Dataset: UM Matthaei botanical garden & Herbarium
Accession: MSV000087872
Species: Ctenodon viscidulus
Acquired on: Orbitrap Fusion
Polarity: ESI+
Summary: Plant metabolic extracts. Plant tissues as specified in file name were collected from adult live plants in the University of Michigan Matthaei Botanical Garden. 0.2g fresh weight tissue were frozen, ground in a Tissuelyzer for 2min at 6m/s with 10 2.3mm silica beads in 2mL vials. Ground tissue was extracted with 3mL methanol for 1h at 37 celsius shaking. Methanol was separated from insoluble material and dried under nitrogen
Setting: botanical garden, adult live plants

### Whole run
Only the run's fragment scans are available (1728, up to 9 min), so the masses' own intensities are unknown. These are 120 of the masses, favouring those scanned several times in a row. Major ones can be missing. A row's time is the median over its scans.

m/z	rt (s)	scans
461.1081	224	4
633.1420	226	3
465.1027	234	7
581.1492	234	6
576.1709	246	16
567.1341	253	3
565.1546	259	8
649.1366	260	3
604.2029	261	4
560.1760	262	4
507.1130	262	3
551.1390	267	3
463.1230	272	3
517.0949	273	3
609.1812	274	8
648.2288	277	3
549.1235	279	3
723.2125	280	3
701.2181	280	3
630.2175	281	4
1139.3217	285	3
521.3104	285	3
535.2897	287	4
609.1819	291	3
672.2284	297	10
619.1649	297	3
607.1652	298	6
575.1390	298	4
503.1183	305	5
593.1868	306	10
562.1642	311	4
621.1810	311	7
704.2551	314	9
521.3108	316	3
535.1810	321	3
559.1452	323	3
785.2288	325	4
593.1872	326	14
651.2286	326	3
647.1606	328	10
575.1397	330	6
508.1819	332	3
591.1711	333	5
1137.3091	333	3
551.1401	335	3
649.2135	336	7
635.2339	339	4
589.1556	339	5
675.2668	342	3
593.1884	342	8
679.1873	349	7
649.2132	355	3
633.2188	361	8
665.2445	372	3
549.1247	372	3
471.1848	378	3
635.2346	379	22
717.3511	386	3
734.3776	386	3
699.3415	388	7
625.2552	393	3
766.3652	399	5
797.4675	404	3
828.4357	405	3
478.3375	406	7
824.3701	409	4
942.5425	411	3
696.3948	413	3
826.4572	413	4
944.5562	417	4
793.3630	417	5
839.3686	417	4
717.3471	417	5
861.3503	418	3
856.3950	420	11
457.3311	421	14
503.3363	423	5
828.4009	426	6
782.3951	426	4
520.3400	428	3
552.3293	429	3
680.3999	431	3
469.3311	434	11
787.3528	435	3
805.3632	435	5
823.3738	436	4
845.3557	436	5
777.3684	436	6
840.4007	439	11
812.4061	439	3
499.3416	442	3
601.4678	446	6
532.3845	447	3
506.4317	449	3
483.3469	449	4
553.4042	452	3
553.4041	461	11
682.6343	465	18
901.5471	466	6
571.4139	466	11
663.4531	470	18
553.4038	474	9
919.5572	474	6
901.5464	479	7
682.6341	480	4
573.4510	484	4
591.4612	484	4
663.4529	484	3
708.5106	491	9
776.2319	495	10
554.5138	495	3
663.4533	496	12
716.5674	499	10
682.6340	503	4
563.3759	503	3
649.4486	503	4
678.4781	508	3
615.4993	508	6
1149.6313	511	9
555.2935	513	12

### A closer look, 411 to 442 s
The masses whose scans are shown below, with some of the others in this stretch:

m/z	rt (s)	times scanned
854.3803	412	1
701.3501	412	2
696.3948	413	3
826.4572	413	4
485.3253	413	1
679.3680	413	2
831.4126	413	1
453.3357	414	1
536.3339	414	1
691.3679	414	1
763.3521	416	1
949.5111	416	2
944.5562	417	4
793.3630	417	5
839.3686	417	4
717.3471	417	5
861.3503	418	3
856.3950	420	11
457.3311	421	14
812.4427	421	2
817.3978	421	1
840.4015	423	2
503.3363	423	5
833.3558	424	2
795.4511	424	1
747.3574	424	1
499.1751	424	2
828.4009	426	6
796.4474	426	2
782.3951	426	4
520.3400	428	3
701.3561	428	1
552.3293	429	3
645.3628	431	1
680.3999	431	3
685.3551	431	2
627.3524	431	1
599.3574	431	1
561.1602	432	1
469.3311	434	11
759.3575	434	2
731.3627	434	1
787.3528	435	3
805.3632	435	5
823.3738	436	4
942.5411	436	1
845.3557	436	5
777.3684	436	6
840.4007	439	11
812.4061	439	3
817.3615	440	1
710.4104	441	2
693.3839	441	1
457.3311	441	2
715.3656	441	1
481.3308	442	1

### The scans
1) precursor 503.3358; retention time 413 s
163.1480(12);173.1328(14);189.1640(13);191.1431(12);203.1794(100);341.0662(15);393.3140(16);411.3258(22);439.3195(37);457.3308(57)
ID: Assigned ions: 457.3308 C29H45O4+, 439.3195 C29H43O3+, 411.3258 C28H43O2+, 393.3140 C28H41O+, 203.1794 C15H23+, 173.1328 C13H17+. The ion is C30H47O6+. Confidence 1.00.

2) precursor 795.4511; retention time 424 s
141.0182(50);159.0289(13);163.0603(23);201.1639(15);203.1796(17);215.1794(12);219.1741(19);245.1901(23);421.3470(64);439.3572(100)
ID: Likely formula C42H66O14 ([M+H]+, ion C42H67O14+). Confidence 0.84.
Structure candidates for C42H66O14 [M+H]+, most likely first:
- CC1(C)CC(=O)C2(C)CCC3(C)C(=CCC4C5(C)CCC(OC6OC(C(=O)O)C(O)C(O)C6OC6OC(CO)C(O)C(O)C6O)C(C)(CO)C5CCC43C)C2C1: 11%
- other: 89%

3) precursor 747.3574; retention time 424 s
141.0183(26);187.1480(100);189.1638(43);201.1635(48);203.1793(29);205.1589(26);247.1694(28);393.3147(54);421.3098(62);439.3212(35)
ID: Formula candidates: C39H55O14+ 0.68; C37H56NaO14+ 0.08. If right, neutral C39H54O14, [M+H]+.

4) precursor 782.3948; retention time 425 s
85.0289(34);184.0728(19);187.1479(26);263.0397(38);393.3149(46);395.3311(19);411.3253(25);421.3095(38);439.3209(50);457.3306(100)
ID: Likely formula C39H56O15 ([M+NH4]+, ion C39H60NO15+). A better scan would help confirm this. Confidence 0.86.

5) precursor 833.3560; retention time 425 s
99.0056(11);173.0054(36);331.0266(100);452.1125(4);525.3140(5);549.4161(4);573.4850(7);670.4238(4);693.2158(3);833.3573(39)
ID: Likely formula C40H58O17 ([M+Na]+, ion C40H58NaO17+). This ion alone may not settle the call. Confidence 0.89.

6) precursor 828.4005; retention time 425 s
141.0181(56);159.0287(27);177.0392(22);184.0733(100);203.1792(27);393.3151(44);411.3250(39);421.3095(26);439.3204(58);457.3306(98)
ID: Appears at about the same time as scan 5, and the two masses fit one molecule, C40H58O17, as [M+Na]+ there and [M+NH4]+ here. Going by this scan only: Unknown.

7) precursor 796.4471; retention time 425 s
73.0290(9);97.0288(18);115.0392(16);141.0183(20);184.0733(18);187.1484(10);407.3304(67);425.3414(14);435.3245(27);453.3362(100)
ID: Assigned ions: 453.3362 C30H45O3+, 435.3245 C30H43O2+, 407.3304 C29H43O+, 141.0183 C6H5O4+, 115.0392 C5H7O3+, 97.0288 C5H5O2+. Likely formula C41H62O14 ([M+NH4]+, ion C41H66NO14+). Confidence 0.99.
Structure candidates for C41H62O14 [M+NH4]+, most likely first:
- Periandrin V, CC1(C(=O)O)C=C2C3CCC4C5(C=O)CCC(OC6OC(C(=O)O)C(O)C(O)C6OC6OCC(O)C(O)C6O)C(C)(C)C5CCC4(C)C3(C)CCC2(C)CC1: 12%
- CC1(C)CCC2(C(=O)O)CCC3(C)C(=CCC4C5(C)CCC(OC6OC(C(=O)O)C(O)C(OC7OCC(O)C(O)C7O)C6O)C(C)(C=O)C5CCC43C)C2C1 (in silico): 6%
- other: 82%

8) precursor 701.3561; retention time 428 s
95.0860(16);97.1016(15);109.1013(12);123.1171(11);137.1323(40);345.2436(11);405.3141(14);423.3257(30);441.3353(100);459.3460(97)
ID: Ion formula probably C35H57O12S+. Confidence 0.57.

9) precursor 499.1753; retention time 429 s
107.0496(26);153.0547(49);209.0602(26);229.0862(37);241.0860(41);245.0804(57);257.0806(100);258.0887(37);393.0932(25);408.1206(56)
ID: Fragments: 257.0806 C15H13O4+, 245.0804 C14H13O4+, 241.0860 C15H13O3+, 229.0862 C14H13O3+, 209.0602 C14H9O2+, 153.0547 C8H9O3+. Ion formula probably C30H27O7+. Confidence 0.81.

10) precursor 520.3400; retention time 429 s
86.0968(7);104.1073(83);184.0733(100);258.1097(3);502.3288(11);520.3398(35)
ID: Fragments: 184.0733 C5H15NO4P+, 104.1073 C5H14NO+. [M+H]+ of LPC 18:2, C26H50NO7P (rule-based lipid annotation).

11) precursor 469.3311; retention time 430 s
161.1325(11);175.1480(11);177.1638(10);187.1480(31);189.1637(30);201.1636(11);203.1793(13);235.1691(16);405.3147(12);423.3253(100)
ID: Level 3: related to the [M+H]+ ion of Hederagenin, CC1(C)CCC2(C(=O)O)CCC3(C)C(=CCC4C5(C)CCC(O)C(C)(CO)C5CCC43C)C2C1, with -H4 (-4.0313 Da). So [M+H]+ of C30H44O4. The formula is firmer than the structure.

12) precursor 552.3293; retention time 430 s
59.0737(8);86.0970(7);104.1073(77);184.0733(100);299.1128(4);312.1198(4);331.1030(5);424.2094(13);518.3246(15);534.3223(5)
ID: A weak lead: LPC 18:2;O2, C26H50NO9P, [M+H]+. Confidence 0.91.

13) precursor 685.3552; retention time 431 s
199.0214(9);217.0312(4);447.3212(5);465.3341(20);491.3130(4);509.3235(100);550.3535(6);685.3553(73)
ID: Likely formula C36H54O11 ([M+Na]+, ion C36H54NaO11+). Confidence 0.99.

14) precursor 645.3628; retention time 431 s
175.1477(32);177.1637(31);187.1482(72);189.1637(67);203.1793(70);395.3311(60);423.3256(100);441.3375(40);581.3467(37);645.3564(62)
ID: Losses from the precursor: CH2O2 + H2O to 581.3467. Formula candidates: C36H53O10+ 0.82. If right, neutral C36H52O10, [M+H]+. Assuming C36H53O10+: peaks explained: 423.3256 C29H43O2+, 203.1793 C15H23+, 187.1482 C14H19+. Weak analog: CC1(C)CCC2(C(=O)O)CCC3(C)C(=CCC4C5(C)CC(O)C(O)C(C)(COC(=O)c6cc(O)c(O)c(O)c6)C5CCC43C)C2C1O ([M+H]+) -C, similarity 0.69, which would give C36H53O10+.

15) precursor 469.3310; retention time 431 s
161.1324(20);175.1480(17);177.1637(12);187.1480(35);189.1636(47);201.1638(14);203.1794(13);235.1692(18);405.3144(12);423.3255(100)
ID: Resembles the [M+H]+ spectrum of Hederagenin (CC1(C)CCC2(C(=O)O)CCC3(C)C(=CCC4C5(C)CCC(O)C(C)(CO)C5CCC43C)C2C1, m/z 473.3625); the precursor differs by -H4. That gives C30H44O4 ([M+H]+). Reads as four fewer hydrogens (two more double bonds or rings). The link is tentative.

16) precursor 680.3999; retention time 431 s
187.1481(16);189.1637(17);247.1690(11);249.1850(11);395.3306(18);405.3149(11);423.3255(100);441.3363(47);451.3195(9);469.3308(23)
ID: Comes out with scan 13, and the two masses fit one molecule, C36H54O11, as [M+Na]+ there and [M+NH4]+ here. Assigned product ions: 469.3308 C30H45O4+, 441.3363 C29H45O3+, 423.3255 C29H43O2+, 395.3306 C28H43O+, 189.1637 C14H21+, 187.1481 C14H19+. [M+NH4]+ of C36H54O11; a weak lead is CC1(C)CCC2(C(=O)O)CCC3(C)C(=CCC4C5(C)CCC(OC6OC(C(=O)O)C(O)C(O)C6O)C(C)(C(=O)O)C5CCC43C)C2C1 or something close to it. Confidence 0.50.

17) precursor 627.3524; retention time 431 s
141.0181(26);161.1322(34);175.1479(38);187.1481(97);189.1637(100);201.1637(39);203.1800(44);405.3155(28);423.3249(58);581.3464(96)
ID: Losses from the precursor: CH2O2 to 581.3464. [M+H-2H2O]+ of C36H54O11; a weak lead is CC1(C)CCC2(C(=O)O)CCC3(C)C(=CCC4C5(C)CC(O)C(OC6OC(C(=O)O)C(O)C(O)C6O)C(C)(C=O)C5CCC43C)C2C1 or something close to it. Confidence 0.70.

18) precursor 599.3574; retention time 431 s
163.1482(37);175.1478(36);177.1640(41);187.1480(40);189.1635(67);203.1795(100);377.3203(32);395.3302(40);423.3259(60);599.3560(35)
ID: Peaks explained: 423.3259 C29H43O2+, 203.1795 C15H23+, 189.1635 C14H21+, 177.1640 C13H21+. The ion is C35H51O8+. Confidence 0.94.

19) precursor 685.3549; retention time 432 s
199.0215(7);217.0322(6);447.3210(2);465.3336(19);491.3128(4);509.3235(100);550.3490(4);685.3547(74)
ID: Appears at about the same time as scan 16, and together they fit one molecule, C36H54O11, as [M+NH4]+ there and [M+Na]+ here. The ion is then C36H54NaO11+.

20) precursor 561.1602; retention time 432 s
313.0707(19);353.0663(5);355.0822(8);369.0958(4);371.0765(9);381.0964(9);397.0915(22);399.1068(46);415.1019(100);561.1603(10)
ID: Fragments: 415.1019 C21H19O9+, 397.0915 C21H17O8+. C27H28O13, [M+H]+: CC1OC(c2c(O)cc3oc(-c4ccc(O)cc4)cc(=O)c3c2O)C(OC2OC(C)C(O)C(O)C2O)C(O)C1=O or an isomer (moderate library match).

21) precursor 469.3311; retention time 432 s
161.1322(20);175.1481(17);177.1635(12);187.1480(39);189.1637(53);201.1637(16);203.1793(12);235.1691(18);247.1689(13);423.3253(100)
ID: Fragments: 423.3253 C29H43O2+, 189.1637 C14H21+, 187.1480 C14H19+. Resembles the [M+H]+ spectrum of Hederagenin (CC1(C)CCC2(C(=O)O)CCC3(C)C(=CCC4C5(C)CCC(O)C(C)(CO)C5CCC43C)C2C1, m/z 473.3625); the precursor differs by -H4. So [M+H]+ of C30H44O4. Suggests four fewer hydrogens (two more double bonds or rings). The link is tentative.

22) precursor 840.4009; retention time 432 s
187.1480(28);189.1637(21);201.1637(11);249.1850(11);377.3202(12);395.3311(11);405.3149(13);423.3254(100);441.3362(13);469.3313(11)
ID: Likely formula C41H58O17 ([M+NH4]+, ion C41H62NO17+). Confidence 0.93.
Structure candidates for C41H58O17 [M+NH4]+, most likely first:
- CC1(C)CCC2(C(=O)O)CCC3(C)C(=CCC4C5(C)CCC(OC6OC(C(=O)O)C7OC(O)(C(=O)O)C(OCC(=O)O)OC7C6O)C(C)(C(=O)O)C5CCC43C)C2C1 (in silico): 11%
- other: 89%

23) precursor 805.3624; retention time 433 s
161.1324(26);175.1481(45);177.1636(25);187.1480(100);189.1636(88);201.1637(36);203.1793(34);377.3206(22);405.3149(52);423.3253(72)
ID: Appears at about the same time as scan 22, and together they fit one molecule, C41H58O17, as [M+NH4]+ there and [M+H-H2O]+ here. Going by this scan only: Low-mass fragments fit 161.1324 C12H17+.

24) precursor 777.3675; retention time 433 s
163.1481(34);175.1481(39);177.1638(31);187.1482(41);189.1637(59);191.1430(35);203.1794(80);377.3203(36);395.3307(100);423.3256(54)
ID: Low-mass fragments fit 163.1481 C12H19+.

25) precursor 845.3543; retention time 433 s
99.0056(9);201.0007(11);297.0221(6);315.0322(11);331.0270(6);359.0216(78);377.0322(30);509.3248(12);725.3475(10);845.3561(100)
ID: Appears at about the same time as scan 22, and the two masses fit one molecule, C41H58O17, as [M+NH4]+ there and [M+Na]+ here. That would make the ion C41H58NaO17+.

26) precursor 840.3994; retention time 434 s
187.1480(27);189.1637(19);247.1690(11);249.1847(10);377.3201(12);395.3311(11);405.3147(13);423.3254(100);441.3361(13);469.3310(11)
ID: Assigned product ions: 441.3361 C29H45O3+, 423.3254 C29H43O2+, 405.3147 C29H41O+, 377.3201 C28H41+, 189.1637 C14H21+, 187.1480 C14H19+. Likely formula C41H58O17 ([M+NH4]+, ion C41H62NO17+). Confidence 0.93.
Structure candidates for C41H58O17 [M+NH4]+, most likely first:
- CC1(C)CCC2(C(=O)O)CCC3(C)C(=CCC4C5(C)CCC(OC6OC(C(=O)O)C7OC(O)(C(=O)O)C(OCC(=O)O)OC7C6O)C(C)(C(=O)O)C5CCC43C)C2C1 (in silico): 11%
- other: 89%

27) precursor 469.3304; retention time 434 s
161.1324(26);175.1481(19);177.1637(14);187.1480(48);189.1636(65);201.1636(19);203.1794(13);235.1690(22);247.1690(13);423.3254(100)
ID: Level 3: related to the [M+H]+ ion of Hederagenin, CC1(C)CCC2(C(=O)O)CCC3(C)C(=CCC4C5(C)CCC(O)C(C)(CO)C5CCC43C)C2C1, with -H4 (-4.0313 Da). That gives C30H44O4 ([M+H]+). Treat the relationship as a lead only.

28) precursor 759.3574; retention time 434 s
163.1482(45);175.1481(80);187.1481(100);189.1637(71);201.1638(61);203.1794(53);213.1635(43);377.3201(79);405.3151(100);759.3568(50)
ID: Formula candidates: C40H55O14+ 0.67; C33H60O17P+ 0.23. If right, neutral C40H54O14, [M+H]+. Assuming C40H55O14+: fragment formulas: 405.3151 C29H41O+, 377.3201 C28H41+, 201.1638 C15H21+, 189.1637 C14H21+, 187.1481 C14H19+, 175.1481 C13H19+.

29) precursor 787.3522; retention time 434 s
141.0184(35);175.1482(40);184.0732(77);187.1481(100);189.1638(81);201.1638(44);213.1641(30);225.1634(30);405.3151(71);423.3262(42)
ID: Unassigned.

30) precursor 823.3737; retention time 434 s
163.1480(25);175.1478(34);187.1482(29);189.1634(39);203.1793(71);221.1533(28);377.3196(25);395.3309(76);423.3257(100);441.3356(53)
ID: Elutes with scan 22, and the two masses fit one molecule, C41H58O17, as [M+NH4]+ there and [M+H]+ here. The ion is then C41H59O17+.

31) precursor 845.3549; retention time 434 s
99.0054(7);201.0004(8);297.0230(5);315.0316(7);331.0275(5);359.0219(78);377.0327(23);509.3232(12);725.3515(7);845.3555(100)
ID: Elutes with scan 22, and the two masses fit one molecule, C41H58O17, as [M+NH4]+ there and [M+Na]+ here. So this ion is probably C41H58NaO17+.

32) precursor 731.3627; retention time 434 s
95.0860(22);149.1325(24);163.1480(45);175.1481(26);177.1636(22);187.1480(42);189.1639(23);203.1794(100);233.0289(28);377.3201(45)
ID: Low-mass fragments fit 163.1480 C12H19+, 149.1325 C11H17+, 95.0860 C7H11+. Formula candidates: C39H55O13+ 0.76; C32H60O16P+ 0.14. If right, neutral C39H54O13, [M+H]+.

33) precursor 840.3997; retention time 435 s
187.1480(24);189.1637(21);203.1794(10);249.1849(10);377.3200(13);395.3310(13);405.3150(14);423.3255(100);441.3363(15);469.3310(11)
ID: Likely formula C41H58O17 ([M+NH4]+, ion C41H62NO17+). Confidence 0.93.
Structure candidates for C41H58O17 [M+NH4]+, most likely first:
- CC1(C)CCC2(C(=O)O)CCC3(C)C(=CCC4C5(C)CCC(OC6OC(C(=O)O)C7OC(O)(C(=O)O)C(OCC(=O)O)OC7C6O)C(C)(C(=O)O)C5CCC43C)C2C1 (in silico): 11%
- other: 89%

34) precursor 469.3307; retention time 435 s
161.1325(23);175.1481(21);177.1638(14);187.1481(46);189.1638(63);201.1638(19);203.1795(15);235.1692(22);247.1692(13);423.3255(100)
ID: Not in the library, but it fragments like Hederagenin (CC1(C)CCC2(C(=O)O)CCC3(C)C(=CCC4C5(C)CCC(O)C(C)(CO)C5CCC43C)C2C1) offset by -4.0313 = -H4. Ion C30H45O4+, neutral C30H44O4. Suggests four fewer hydrogens (two more double bonds or rings). The scaffold is a hypothesis.

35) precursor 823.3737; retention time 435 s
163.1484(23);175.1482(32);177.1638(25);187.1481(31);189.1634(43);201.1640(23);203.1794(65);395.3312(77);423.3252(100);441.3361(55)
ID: Elutes with scan 22, and the two masses fit one molecule, C41H58O17, as [M+NH4]+ there and [M+H]+ here. That would make the ion C41H59O17+.

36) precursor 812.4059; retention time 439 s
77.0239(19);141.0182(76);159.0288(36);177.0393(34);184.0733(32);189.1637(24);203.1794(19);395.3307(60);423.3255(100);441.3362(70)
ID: Low-mass fragments fit 77.0239 C2H5O3+.

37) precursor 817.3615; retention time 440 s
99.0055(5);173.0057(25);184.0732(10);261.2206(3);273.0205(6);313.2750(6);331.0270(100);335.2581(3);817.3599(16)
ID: Ion formula probably C40H58NaO16+. Confidence 0.74.

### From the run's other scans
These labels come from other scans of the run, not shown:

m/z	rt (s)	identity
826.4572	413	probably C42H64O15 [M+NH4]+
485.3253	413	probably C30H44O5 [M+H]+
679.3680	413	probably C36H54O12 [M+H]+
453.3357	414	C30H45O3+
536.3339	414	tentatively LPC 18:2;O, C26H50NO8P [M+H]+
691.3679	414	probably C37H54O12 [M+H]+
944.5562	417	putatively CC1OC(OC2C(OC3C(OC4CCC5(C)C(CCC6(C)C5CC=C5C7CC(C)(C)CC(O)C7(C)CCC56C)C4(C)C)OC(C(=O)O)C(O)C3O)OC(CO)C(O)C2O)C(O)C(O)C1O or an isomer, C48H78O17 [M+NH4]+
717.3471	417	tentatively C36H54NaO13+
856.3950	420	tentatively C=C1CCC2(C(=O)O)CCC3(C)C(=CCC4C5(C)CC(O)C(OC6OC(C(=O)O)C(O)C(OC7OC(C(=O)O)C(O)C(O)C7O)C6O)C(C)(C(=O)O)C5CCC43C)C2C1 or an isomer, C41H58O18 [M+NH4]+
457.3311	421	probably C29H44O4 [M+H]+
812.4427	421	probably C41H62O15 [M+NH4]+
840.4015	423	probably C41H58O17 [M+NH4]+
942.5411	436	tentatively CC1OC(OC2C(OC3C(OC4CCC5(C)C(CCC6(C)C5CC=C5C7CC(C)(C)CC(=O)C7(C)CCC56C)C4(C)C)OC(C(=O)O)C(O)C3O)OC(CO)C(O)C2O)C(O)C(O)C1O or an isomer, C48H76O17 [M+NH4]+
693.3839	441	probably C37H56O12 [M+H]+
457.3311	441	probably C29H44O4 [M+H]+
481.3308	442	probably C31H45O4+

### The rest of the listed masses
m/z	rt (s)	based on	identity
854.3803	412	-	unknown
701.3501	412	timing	probably [M+Na]+ of the molecule that gives 679.3680 (C36H54O12)
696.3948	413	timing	probably [M+NH4]+ of the molecule that gives 679.3680 (C36H54O12)
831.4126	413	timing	probably [M+Na]+ of the molecule that gives 826.4572 (C42H64O15)
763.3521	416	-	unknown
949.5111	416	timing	probably [M+Na]+ of the molecule that gives 944.5562 (C48H78O17)
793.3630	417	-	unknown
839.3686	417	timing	probably [M+H]+ of the molecule that gives 856.3950 (C41H58O18)
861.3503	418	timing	probably [M+Na]+ of the molecule that gives 856.3950 (C41H58O18)
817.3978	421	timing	probably [M+Na]+ of the molecule that gives 812.4427 (C41H62O15)
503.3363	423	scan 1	C30H47O6+
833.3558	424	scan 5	probably C40H58O17 [M+Na]+
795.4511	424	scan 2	probably C42H66O14 [M+H]+
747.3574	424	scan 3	unknown
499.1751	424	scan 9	tentatively C30H27O7+
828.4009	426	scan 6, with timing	probably [M+NH4]+ of the molecule that gives 833.3558 (C40H58O17)
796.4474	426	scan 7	probably C41H62O14 [M+NH4]+
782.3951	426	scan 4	probably C39H56O15 [M+NH4]+
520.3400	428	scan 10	LPC 18:2, C26H50NO7P [M+H]+
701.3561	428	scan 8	tentatively C35H57O12S+
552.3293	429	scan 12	tentatively LPC 18:2;O2, C26H50NO9P [M+H]+
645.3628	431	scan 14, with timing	probably [M+H-H2O]+ of the molecule that gives 680.3999 (C36H54O11)
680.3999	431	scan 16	tentatively CC1(C)CCC2(C(=O)O)CCC3(C)C(=CCC4C5(C)CCC(OC6OC(C(=O)O)C(O)C(O)C6O)C(C)(C(=O)O)C5CCC43C)C2C1 or an isomer, C36H54O11 [M+NH4]+
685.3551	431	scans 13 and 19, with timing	probably [M+Na]+ of the molecule that gives 680.3999 (C36H54O11)
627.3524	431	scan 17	tentatively CC1(C)CCC2(C(=O)O)CCC3(C)C(=CCC4C5(C)CC(O)C(OC6OC(C(=O)O)C(O)C(O)C6O)C(C)(C=O)C5CCC43C)C2C1 or an isomer, C36H54O11 [M+H-2H2O]+
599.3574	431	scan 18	C35H51O8+
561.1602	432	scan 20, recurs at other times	tentatively CC1OC(c2c(O)cc3oc(-c4ccc(O)cc4)cc(=O)c3c2O)C(OC2OC(C)C(O)C(O)C2O)C(O)C1=O or an isomer, C27H28O13 [M+H]+ (perhaps background, or a peak's tail)
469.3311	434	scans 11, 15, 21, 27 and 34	probably C30H44O4 [M+H]+
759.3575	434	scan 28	unknown
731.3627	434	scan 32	unknown
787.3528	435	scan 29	unknown
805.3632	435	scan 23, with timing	probably [M+H-H2O]+ of the molecule that gives 840.4007 (C41H58O17)
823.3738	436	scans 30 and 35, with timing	probably [M+H]+ of the molecule that gives 840.4007 (C41H58O17)
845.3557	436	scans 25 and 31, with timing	probably [M+Na]+ of the molecule that gives 840.4007 (C41H58O17)
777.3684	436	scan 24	unknown
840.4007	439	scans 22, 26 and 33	probably C41H58O17 [M+NH4]+
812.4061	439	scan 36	unknown
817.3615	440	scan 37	tentatively C40H58NaO16+
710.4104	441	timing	probably [M+NH4]+ of the molecule that gives 693.3839 (C37H56O12)
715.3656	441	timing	probably [M+Na]+ of the molecule that gives 693.3839 (C37H56O12)

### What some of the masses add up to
- At 413 s, 2 masses probably come from one molecule, C42H64O15: 826.4572 [M+NH4]+ and 831.4126 [M+Na]+.
- At 413 s, 3 masses probably come from one molecule, C36H54O12: 679.3680 [M+H]+, 701.3501 [M+Na]+ and 696.3948 [M+NH4]+.
- At 417 s, 2 masses probably come from one molecule, putatively CC1OC(OC2C(OC3C(OC4CCC5(C)C(CCC6(C)C5CC=C5C7CC(C)(C)CC(O)C7(C)CCC56C)C4(C)C)OC(C(=O)O)C(O)C3O)OC(CO)C(O)C2O)C(O)C(O)C1O or an isomer (C48H78O17): 944.5562 [M+NH4]+ and 949.5111 [M+Na]+.
- At 420 s, 3 masses probably come from one molecule, tentatively C=C1CCC2(C(=O)O)CCC3(C)C(=CCC4C5(C)CC(O)C(OC6OC(C(=O)O)C(O)C(OC7OC(C(=O)O)C(O)C(O)C7O)C6O)C(C)(C(=O)O)C5CCC43C)C2C1 or an isomer (C41H58O18): 856.3950 [M+NH4]+, 839.3686 [M+H]+ and 861.3503 [M+Na]+.
- At 421 s, 2 masses probably come from one molecule, C41H62O15: 812.4427 [M+NH4]+ and 817.3978 [M+Na]+.
- At 424 s, 2 masses probably come from one molecule, C40H58O17: 833.3558 [M+Na]+ and 828.4009 [M+NH4]+.
- At 431 s, 3 masses probably come from one molecule, tentatively CC1(C)CCC2(C(=O)O)CCC3(C)C(=CCC4C5(C)CCC(OC6OC(C(=O)O)C(O)C(O)C6O)C(C)(C(=O)O)C5CCC43C)C2C1 or an isomer (C36H54O11): 680.3999 [M+NH4]+, 685.3551 [M+Na]+ and 645.3628 [M+H-H2O]+.
- At 439 s, 4 masses probably come from one molecule, C41H58O17: 840.4007 [M+NH4]+, 823.3738 [M+H]+, 845.3557 [M+Na]+ and 805.3632 [M+H-H2O]+.
- At 441 s, 3 masses probably come from one molecule, C37H56O12: 693.3839 [M+H]+, 715.3656 [M+Na]+ and 710.4104 [M+NH4]+.